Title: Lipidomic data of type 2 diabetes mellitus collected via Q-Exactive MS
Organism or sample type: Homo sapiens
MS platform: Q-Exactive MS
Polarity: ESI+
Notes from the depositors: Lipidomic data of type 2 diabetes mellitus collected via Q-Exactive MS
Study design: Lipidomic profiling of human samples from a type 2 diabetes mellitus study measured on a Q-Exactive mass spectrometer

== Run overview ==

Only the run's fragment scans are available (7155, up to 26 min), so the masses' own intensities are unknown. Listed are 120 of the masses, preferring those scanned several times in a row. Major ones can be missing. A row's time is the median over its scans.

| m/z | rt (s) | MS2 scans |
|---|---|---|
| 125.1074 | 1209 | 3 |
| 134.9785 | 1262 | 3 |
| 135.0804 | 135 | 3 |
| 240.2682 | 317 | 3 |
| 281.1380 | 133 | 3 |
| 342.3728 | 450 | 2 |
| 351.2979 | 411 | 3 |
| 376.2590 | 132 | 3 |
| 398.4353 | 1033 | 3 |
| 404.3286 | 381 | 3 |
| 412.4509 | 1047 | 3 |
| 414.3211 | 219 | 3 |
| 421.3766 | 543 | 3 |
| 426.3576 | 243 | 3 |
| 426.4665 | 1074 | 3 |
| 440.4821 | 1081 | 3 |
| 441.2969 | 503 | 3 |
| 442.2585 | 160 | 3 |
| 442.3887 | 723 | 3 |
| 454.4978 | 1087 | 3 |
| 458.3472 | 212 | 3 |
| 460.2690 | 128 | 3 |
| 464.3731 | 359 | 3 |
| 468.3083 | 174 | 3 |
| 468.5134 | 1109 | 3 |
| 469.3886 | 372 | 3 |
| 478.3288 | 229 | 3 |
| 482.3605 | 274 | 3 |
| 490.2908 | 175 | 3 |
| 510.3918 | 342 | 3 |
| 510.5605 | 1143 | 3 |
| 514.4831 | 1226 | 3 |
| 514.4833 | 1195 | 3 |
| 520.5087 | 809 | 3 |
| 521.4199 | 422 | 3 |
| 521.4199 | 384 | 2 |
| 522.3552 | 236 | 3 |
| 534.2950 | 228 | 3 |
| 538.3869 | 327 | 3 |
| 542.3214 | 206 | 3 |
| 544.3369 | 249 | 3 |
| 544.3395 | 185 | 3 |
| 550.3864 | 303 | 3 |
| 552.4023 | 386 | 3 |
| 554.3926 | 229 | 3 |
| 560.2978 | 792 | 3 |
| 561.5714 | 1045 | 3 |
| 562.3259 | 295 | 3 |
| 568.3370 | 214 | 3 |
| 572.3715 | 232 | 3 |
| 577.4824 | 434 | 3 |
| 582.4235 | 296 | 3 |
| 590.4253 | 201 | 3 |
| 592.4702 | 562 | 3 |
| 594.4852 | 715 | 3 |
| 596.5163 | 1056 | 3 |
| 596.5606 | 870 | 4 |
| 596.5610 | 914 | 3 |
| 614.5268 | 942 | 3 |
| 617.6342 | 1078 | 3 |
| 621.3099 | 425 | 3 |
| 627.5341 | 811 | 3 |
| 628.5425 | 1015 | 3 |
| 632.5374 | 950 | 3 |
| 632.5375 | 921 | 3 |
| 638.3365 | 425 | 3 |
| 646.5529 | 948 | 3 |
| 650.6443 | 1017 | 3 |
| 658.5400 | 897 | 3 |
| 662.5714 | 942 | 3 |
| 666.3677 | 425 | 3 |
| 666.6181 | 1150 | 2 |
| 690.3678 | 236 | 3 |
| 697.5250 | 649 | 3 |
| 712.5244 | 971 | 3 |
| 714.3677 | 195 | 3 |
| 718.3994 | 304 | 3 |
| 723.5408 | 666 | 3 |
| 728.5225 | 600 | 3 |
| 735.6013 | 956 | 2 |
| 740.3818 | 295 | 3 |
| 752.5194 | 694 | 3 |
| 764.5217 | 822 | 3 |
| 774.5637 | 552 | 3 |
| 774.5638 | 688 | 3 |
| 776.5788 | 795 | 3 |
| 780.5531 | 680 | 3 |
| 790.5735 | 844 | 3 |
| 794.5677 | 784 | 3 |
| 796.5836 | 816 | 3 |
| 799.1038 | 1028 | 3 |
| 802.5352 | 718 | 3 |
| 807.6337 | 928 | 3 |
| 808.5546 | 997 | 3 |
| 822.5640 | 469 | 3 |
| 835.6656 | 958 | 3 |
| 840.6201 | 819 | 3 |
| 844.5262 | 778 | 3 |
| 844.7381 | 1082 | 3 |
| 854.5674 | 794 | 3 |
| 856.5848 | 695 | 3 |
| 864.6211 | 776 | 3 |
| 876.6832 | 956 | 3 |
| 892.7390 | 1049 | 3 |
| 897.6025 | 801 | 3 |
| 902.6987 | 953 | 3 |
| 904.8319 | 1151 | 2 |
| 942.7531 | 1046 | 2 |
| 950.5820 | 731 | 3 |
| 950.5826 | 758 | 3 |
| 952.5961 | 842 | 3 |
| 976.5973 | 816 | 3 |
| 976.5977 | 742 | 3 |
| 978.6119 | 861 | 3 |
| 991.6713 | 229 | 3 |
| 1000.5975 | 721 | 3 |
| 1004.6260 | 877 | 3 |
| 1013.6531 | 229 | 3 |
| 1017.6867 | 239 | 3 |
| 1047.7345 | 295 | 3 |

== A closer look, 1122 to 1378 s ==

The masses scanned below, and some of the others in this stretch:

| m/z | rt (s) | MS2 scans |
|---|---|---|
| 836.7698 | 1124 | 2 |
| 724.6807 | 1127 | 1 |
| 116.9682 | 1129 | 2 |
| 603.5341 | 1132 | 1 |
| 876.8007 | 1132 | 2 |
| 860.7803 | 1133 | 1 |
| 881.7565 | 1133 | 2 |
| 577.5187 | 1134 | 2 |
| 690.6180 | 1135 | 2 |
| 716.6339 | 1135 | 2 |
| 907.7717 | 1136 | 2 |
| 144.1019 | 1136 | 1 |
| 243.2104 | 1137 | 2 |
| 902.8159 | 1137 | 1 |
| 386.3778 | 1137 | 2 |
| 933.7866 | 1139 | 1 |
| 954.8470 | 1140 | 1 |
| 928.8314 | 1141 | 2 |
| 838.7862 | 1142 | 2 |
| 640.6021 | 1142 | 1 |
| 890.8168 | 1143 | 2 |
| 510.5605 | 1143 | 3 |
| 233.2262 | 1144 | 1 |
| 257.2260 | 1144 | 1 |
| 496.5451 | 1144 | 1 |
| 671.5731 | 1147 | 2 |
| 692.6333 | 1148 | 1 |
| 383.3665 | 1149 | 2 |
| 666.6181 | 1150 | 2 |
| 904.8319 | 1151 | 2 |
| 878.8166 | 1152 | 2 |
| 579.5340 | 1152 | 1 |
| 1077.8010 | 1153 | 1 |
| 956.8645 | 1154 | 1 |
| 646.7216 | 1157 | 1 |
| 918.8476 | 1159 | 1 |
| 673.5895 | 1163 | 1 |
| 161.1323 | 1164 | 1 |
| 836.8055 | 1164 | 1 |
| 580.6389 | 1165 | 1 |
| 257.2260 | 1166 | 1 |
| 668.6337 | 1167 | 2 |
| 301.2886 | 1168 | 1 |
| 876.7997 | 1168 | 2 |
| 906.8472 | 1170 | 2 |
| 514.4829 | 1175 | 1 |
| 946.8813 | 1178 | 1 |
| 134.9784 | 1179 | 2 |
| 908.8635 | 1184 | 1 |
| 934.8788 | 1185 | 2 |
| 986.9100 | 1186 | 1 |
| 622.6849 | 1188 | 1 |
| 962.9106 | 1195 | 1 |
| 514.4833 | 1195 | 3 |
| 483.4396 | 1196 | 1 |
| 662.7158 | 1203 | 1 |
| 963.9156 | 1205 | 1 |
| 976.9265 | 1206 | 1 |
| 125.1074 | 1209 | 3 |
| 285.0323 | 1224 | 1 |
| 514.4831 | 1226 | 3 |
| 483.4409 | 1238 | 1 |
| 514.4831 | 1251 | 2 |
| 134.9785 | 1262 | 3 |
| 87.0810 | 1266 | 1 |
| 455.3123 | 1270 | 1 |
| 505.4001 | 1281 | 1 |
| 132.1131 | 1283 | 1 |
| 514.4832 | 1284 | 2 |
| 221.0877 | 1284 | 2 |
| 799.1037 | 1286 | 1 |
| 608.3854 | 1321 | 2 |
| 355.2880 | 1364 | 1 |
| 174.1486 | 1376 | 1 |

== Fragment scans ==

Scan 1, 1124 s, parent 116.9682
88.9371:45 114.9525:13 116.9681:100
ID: Reads as inorganic or metal-containing ion.

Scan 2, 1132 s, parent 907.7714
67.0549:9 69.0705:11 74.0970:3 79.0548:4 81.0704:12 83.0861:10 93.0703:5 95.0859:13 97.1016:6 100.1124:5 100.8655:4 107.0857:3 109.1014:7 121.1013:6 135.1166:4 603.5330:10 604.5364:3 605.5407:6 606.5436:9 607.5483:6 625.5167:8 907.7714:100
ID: Fragment formulas: 603.5330 C37H72NaO4+, 95.0859 C7H11+, 83.0861 C6H11+, 81.0704 C6H9+, 69.0705 C5H9+, 67.0549 C5H7+. Best ion formula, uncertain: C57H104NaO6+.

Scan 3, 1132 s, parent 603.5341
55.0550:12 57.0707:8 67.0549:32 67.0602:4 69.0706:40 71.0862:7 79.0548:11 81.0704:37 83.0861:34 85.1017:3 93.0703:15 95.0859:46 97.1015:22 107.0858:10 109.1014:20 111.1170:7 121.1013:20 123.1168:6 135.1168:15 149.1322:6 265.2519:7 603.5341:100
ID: Assigned product ions: 95.0859 C7H11+, 69.0706 C5H9+. Composition C39H71O4+; not identified further. Likely class: Glycerolipids.

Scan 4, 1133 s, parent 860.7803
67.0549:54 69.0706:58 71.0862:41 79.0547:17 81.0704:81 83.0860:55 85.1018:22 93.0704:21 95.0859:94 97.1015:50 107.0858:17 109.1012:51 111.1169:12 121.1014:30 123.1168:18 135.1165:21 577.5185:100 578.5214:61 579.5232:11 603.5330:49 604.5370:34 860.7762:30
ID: Best ion formula, uncertain: C55H103O6+. The selected precursor is its M+1 isotope peak.

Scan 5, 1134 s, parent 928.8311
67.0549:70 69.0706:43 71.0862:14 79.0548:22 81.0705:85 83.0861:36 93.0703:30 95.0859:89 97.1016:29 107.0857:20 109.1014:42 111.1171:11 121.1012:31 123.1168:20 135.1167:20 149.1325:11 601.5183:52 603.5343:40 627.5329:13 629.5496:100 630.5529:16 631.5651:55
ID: Fragment formulas: 95.0859 C7H11+, 81.0705 C6H9+. Lipid: TG 56:4 (C59H106O6, [M+NH4]+). Only the total of carbons and double bonds is known.

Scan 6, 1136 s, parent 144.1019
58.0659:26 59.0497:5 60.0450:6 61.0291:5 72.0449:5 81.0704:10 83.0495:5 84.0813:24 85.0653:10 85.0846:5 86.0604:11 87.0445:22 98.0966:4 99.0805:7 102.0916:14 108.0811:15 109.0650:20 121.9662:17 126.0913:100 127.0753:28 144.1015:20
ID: Assigned ions: 127.0753 C7H11O2+, 126.0913 C7H12NO+, 84.0813 C5H10N+, 58.0659 C3H8N+. Composition C7H14NO2+; not identified further.

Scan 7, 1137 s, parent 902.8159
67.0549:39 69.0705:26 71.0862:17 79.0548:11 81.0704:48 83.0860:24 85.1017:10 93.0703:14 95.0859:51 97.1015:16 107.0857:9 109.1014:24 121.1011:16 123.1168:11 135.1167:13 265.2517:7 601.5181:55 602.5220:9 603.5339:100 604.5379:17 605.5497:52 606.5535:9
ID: Level 3: TG 54:3 | C57H104O6 | [M+NH4]+.

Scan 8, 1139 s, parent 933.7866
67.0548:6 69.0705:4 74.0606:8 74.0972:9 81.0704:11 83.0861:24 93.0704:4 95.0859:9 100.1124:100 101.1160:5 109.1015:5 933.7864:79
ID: Elutes with scan 5, and the two masses fit one molecule, C59H106O6, as [M+NH4]+ there and [M+Na]+ here. The ion is then C59H106NaO6+.

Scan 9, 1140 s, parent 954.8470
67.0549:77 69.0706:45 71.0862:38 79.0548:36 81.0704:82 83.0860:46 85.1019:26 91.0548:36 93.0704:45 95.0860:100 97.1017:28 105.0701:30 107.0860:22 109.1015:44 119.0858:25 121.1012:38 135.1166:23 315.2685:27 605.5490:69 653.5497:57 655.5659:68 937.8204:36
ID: Peaks explained: 655.5659 C43H75O4+, 95.0860 C7H11+, 81.0704 C6H9+, 67.0549 C5H7+. Level 3: TG 58:5 | C61H108O6 | [M+NH4]+. Only the total of carbons and double bonds is known.

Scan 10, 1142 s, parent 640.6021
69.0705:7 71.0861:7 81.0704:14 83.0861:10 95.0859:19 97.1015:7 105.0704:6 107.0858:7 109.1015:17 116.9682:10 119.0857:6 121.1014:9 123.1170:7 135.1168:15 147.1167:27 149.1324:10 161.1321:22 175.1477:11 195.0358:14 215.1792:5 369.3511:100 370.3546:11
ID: Fragment formulas: 161.1321 C12H17+, 147.1167 C11H15+, 109.1015 C8H13+, 95.0859 C7H11+. [M+NH4]+ of CE 16:1, C43H74O2 (rule-based lipid annotation). Double-bond position and branching are not determined.

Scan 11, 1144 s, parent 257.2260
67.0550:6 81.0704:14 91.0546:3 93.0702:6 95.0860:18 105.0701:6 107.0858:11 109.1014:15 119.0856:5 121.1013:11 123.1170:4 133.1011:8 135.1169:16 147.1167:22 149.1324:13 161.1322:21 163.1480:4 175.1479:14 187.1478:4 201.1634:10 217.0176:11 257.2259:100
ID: Assigned product ions: 161.1322 C12H17+, 147.1167 C11H15+. Composition C19H29+; not identified further. Likely class: Steroids and steroid derivatives.
Candidates, with the chance of each:
  Androstane-3,17-diol, CC12CCC3C(CCC4CC(O)CCC43C)C1CCC2O as [M+H-2H2O]+ (0.17)
  CC12CCCC1C1CC=C3CC(O)CCC3(C)C1CC2 as [M+H-H2O]+ (0.09)
  CC12CCCC=C1CCC1C2CCC2(C)C(O)CCC12 as [M+H-H2O]+ (0.09)
  something else (0.65)

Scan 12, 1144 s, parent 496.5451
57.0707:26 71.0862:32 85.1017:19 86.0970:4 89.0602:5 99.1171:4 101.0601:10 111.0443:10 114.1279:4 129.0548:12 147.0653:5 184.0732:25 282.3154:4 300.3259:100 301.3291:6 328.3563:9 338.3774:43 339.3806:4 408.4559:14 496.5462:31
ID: Fragments: 300.3259 C19H42NO+, 71.0862 C5H11+, 57.0707 C4H9+. Composition C33H70NO+; not identified further.

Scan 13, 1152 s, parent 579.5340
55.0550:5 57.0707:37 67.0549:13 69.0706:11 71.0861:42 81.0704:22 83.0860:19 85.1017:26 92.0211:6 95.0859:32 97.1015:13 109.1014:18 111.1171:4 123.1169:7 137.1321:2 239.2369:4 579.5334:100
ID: Assigned product ions: 71.0861 C5H11+, 57.0707 C4H9+. Composition C37H71O4+; not identified further. Likely class: Glycerolipids.

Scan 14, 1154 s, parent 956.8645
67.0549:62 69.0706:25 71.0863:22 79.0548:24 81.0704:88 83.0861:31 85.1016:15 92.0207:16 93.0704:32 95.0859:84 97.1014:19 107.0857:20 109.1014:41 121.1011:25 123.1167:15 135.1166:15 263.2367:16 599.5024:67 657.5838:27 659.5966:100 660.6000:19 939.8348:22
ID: Peaks explained: 109.1014 C8H13+, 95.0859 C7H11+, 93.0704 C7H9+, 83.0861 C6H11+, 81.0704 C6H9+, 67.0549 C5H7+. Composition C61H114NO6+; not identified further. Likely class: Glycerolipids.

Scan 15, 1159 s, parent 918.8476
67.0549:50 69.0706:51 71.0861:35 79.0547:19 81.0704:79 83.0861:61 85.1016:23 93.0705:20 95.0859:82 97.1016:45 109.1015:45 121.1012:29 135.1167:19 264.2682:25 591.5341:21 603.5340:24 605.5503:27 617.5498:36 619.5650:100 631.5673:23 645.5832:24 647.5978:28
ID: Peaks explained: 109.1015 C8H13+, 95.0859 C7H11+, 83.0861 C6H11+, 81.0704 C6H9+, 69.0706 C5H9+, 67.0549 C5H7+. triacylglycerol; TG 55:2; C58H108O6; [M+NH4]+.

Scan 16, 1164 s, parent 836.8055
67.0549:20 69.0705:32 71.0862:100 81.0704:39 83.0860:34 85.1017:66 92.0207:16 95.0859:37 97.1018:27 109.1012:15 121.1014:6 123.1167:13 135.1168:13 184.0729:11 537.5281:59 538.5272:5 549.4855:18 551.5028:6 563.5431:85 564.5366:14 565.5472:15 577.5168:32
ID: Fragment formulas: 85.1017 C6H13+, 71.0862 C5H11+. C53H106NO5+; most likely C53H102O5 as [M+NH4]+. No structure assigned. Likely class: Glycerolipids.

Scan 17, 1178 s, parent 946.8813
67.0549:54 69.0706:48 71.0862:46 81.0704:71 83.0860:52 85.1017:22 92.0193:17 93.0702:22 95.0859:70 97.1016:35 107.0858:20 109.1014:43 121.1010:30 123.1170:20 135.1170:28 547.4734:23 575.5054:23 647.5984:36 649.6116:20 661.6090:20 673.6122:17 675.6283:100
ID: Fragments: 675.6283 C44H83O4+, 81.0704 C6H9+. Level 3: TG 57:2 | C60H112O6 | [M+NH4]+. Only the total of carbons and double bonds is known.

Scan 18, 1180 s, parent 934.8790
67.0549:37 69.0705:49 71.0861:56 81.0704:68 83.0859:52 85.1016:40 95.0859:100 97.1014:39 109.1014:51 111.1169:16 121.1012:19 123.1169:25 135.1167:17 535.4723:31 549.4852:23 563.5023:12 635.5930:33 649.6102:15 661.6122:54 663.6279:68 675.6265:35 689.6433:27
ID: Fragment formulas: 95.0859 C7H11+, 81.0704 C6H9+, 71.0861 C5H11+. Composition C59H116NO6+; not identified further. Likely class: Glycerolipids.

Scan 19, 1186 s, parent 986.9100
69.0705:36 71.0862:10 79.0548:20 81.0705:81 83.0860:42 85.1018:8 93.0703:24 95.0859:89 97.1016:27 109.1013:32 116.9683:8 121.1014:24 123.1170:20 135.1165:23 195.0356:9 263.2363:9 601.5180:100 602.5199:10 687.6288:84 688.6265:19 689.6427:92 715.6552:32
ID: Fragment formulas: 687.6288 C45H83O4+, 95.0859 C7H11+. triacylglycerol; TG 60:3; C63H116O6; [M+NH4]+.

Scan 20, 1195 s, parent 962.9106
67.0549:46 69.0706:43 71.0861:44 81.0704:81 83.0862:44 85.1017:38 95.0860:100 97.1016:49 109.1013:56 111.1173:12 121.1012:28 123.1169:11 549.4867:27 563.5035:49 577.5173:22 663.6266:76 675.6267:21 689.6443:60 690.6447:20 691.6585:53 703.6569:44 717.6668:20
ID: Assigned ions: 689.6443 C45H85O4+, 109.1013 C8H13+, 95.0860 C7H11+, 81.0704 C6H9+. Composition C61H120NO6+; not identified further. Likely class: Glycerolipids.

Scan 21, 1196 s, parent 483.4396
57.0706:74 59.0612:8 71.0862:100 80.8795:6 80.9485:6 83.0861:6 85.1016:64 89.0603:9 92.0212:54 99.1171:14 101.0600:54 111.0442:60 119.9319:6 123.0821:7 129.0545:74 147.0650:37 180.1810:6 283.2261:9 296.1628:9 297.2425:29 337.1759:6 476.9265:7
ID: C30H59O4+; most likely C30H58O4 as [M+H]+. No structure assigned. Likely class: Fatty Acyls.
Candidates for C30H58O4 [M+H]+, with the chance of each:
  bis(10-methylundecyl) hexanedioate, CC(C)CCCCCCCCCOC(=O)CCCCC(=O)OCCCCCCCCCC(C)C (0.24)
  didodecyl hexanedioate, CCCCCCCCCCCCOC(=O)CCCCC(=O)OCCCCCCCCCCCC (0.09)
  bis(2-ethyldecyl) hexanedioate, CCCCCCCCC(CC)COC(=O)CCCCC(=O)OCC(CC)CCCCCCCC (0.05)
  bis(2-butyloctyl) hexanedioate, CCCCCCC(CCCC)COC(=O)CCCCC(=O)OCC(CCCC)CCCCCC (0.04)
  something else (0.58)

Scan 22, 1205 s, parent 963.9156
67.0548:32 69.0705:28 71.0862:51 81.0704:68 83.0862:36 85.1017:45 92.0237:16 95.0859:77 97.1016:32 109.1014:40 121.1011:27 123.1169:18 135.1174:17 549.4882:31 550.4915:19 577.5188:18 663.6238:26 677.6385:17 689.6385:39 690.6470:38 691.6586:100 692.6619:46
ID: Best ion formula, uncertain: C61H120NO6+. Likely class: Glycerolipids. The selected precursor is its M+1 isotope peak.

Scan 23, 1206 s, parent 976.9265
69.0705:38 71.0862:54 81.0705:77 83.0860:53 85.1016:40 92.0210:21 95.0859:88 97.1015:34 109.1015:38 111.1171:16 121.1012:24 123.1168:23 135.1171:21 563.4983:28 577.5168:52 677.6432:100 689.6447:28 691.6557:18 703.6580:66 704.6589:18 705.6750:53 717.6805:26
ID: Peaks explained: 109.1015 C8H13+, 95.0859 C7H11+, 85.1016 C6H13+, 83.0860 C6H11+, 81.0705 C6H9+, 71.0862 C5H11+. Composition C62H122NO6+; not identified further. Likely class: Glycerolipids.

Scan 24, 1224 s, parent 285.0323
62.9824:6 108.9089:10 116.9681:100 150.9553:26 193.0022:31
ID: Reads as inorganic or metal-containing ion.

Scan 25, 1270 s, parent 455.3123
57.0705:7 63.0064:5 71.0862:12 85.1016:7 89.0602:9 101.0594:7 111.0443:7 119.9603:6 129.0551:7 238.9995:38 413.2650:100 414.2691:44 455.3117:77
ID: Composition C27H44NaO4+; not identified further. This ion alone may not settle the call.

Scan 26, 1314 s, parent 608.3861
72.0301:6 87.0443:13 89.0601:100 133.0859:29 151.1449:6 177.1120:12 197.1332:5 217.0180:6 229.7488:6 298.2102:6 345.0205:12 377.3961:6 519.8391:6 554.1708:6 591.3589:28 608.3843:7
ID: Fragments: 591.3589 C26H55O14+, 133.0859 C6H13O3+, 89.0601 C4H9O2+, 87.0443 C4H7O2+. Likely HO-PEG13-OH, OCCOCCOCCOCCOCCOCCOCCOCCOCCOCCOCCOCCOCCO or a close isomer (C26H54O14, [M+NH4]+). Likely class: Organooxygen compounds.
Candidates for C26H54O14 [M+NH4]+, with the chance of each:
  HO-PEG13-OH, OCCOCCOCCOCCOCCOCCOCCOCCOCCOCCOCCOCCOCCO (0.47)
  something else (0.53)

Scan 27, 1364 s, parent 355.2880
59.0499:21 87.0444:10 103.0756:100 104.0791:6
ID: C17H40NO6+; most likely C17H36O6 as [M+NH4]+. No structure assigned. Likely class: Organooxygen compounds. The selected precursor is its M+1 isotope peak.

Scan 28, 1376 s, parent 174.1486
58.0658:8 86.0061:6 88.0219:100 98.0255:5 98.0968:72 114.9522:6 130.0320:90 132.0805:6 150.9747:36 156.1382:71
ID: Losses from the precursor: H2O to 156.1382. Assigned ions: 156.1382 C9H18NO+, 98.0968 C6H12N+, 58.0658 C3H8N+. Composition C9H20NO2+; not identified further. Some main peaks are unassigned, so the spectrum may be mixed.

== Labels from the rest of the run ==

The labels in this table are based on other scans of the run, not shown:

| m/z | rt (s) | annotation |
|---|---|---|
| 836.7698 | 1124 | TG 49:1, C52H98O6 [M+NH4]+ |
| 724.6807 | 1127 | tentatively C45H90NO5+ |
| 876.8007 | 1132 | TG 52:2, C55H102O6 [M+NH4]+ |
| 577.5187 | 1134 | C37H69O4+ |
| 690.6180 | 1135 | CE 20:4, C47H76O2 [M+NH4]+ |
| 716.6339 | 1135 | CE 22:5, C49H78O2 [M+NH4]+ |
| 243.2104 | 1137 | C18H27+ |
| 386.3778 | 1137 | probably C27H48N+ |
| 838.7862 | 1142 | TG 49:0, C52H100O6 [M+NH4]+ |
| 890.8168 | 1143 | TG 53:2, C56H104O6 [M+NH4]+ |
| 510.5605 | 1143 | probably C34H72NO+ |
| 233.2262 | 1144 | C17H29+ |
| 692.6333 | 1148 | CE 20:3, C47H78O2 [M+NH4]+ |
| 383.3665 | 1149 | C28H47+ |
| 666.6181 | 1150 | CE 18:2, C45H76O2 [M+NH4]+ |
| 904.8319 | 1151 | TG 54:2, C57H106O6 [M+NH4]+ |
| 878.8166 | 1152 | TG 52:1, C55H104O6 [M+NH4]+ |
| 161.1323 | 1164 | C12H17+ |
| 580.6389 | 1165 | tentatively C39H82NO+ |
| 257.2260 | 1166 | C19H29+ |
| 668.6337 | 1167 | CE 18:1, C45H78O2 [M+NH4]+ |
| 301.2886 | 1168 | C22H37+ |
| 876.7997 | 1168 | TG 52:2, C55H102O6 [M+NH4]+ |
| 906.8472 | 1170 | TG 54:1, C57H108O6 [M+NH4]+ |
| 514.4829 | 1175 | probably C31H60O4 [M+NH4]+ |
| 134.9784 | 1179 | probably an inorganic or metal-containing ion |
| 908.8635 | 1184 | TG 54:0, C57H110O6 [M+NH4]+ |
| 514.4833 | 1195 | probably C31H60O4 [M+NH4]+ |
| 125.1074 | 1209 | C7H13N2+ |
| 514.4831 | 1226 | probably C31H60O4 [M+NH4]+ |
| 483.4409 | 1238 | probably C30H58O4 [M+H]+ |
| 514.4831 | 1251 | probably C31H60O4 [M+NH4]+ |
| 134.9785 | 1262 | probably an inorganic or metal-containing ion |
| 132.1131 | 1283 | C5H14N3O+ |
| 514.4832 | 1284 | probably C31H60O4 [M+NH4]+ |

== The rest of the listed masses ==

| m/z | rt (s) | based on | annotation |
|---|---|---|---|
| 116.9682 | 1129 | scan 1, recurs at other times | probably an inorganic or metal-containing ion (perhaps background, or a peak's tail) |
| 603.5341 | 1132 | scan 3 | C39H71O4+ |
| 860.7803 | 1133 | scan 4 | perhaps an isotope peak of C55H103O6+ |
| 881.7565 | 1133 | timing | probably [M+Na]+ of the molecule that gives 876.8007 (TG 52:2) |
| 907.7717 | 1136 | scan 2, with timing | probably [M+Na]+ of the molecule that gives 902.8159 (TG 54:3) |
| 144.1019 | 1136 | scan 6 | C7H14NO2+ |
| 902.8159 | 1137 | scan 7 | TG 54:3, C57H104O6 [M+NH4]+ |
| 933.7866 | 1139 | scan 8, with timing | probably [M+Na]+ of the molecule that gives 928.8314 (TG 56:4) |
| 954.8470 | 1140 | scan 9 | TG 58:5, C61H108O6 [M+NH4]+ |
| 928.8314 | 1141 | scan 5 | TG 56:4, C59H106O6 [M+NH4]+ |
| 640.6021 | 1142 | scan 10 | CE 16:1, C43H74O2 [M+NH4]+ |
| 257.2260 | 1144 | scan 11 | C19H29+ |
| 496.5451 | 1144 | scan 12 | C33H70NO+ |
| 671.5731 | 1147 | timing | probably [M+Na]+ of the molecule that gives 666.6181 (CE 18:2) |
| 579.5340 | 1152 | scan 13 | C37H71O4+ |
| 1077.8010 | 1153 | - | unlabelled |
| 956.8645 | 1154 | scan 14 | C61H114NO6+ |
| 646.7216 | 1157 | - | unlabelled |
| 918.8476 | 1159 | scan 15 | TG 55:2, C58H108O6 [M+NH4]+ |
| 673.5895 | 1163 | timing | probably [M+Na]+ of the molecule that gives 668.6337 (CE 18:1) |
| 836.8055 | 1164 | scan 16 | probably C53H102O5 [M+NH4]+ |
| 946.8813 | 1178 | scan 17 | TG 57:2, C60H112O6 [M+NH4]+ |
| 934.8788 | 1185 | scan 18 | C59H116NO6+ |
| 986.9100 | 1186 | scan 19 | TG 60:3, C63H116O6 [M+NH4]+ |
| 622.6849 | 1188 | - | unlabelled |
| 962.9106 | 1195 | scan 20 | C61H120NO6+ |
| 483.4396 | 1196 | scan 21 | probably C30H58O4 [M+H]+ |
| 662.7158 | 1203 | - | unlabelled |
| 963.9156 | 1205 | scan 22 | perhaps an isotope peak of C61H120NO6+ |
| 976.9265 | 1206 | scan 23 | C62H122NO6+ |
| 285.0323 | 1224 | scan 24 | probably an inorganic or metal-containing ion |
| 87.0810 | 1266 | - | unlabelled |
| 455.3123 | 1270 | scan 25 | probably C27H44NaO4+ |
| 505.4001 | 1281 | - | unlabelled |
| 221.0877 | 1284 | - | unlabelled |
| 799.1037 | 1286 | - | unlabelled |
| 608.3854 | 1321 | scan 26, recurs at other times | likely HO-PEG13-OH or an isomer, C26H54O14 [M+NH4]+, usually a lab contaminant (perhaps background, or a peak's tail) |
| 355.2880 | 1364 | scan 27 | perhaps an isotope peak of C17H40NO6+ |
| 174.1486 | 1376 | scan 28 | probably C9H20NO2+ (the spectrum may be mixed) |

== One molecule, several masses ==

- At 1132 s, 2 masses probably come from one molecule, TG 52:2 (C55H102O6): 876.8007 [M+NH4]+ and 881.7565 [M+Na]+.
- At 1137 s, 2 masses probably come from one molecule, TG 54:3 (C57H104O6): 902.8159 [M+NH4]+ and 907.7717 [M+Na]+.
- At 1141 s, 2 masses probably come from one molecule, TG 56:4 (C59H106O6): 928.8314 [M+NH4]+ and 933.7866 [M+Na]+.
- At 1150 s, 2 masses probably come from one molecule, CE 18:2 (C45H76O2): 666.6181 [M+NH4]+ and 671.5731 [M+Na]+.
- At 1167 s, 2 masses probably come from one molecule, CE 18:1 (C45H78O2): 668.6337 [M+NH4]+ and 673.5895 [M+Na]+.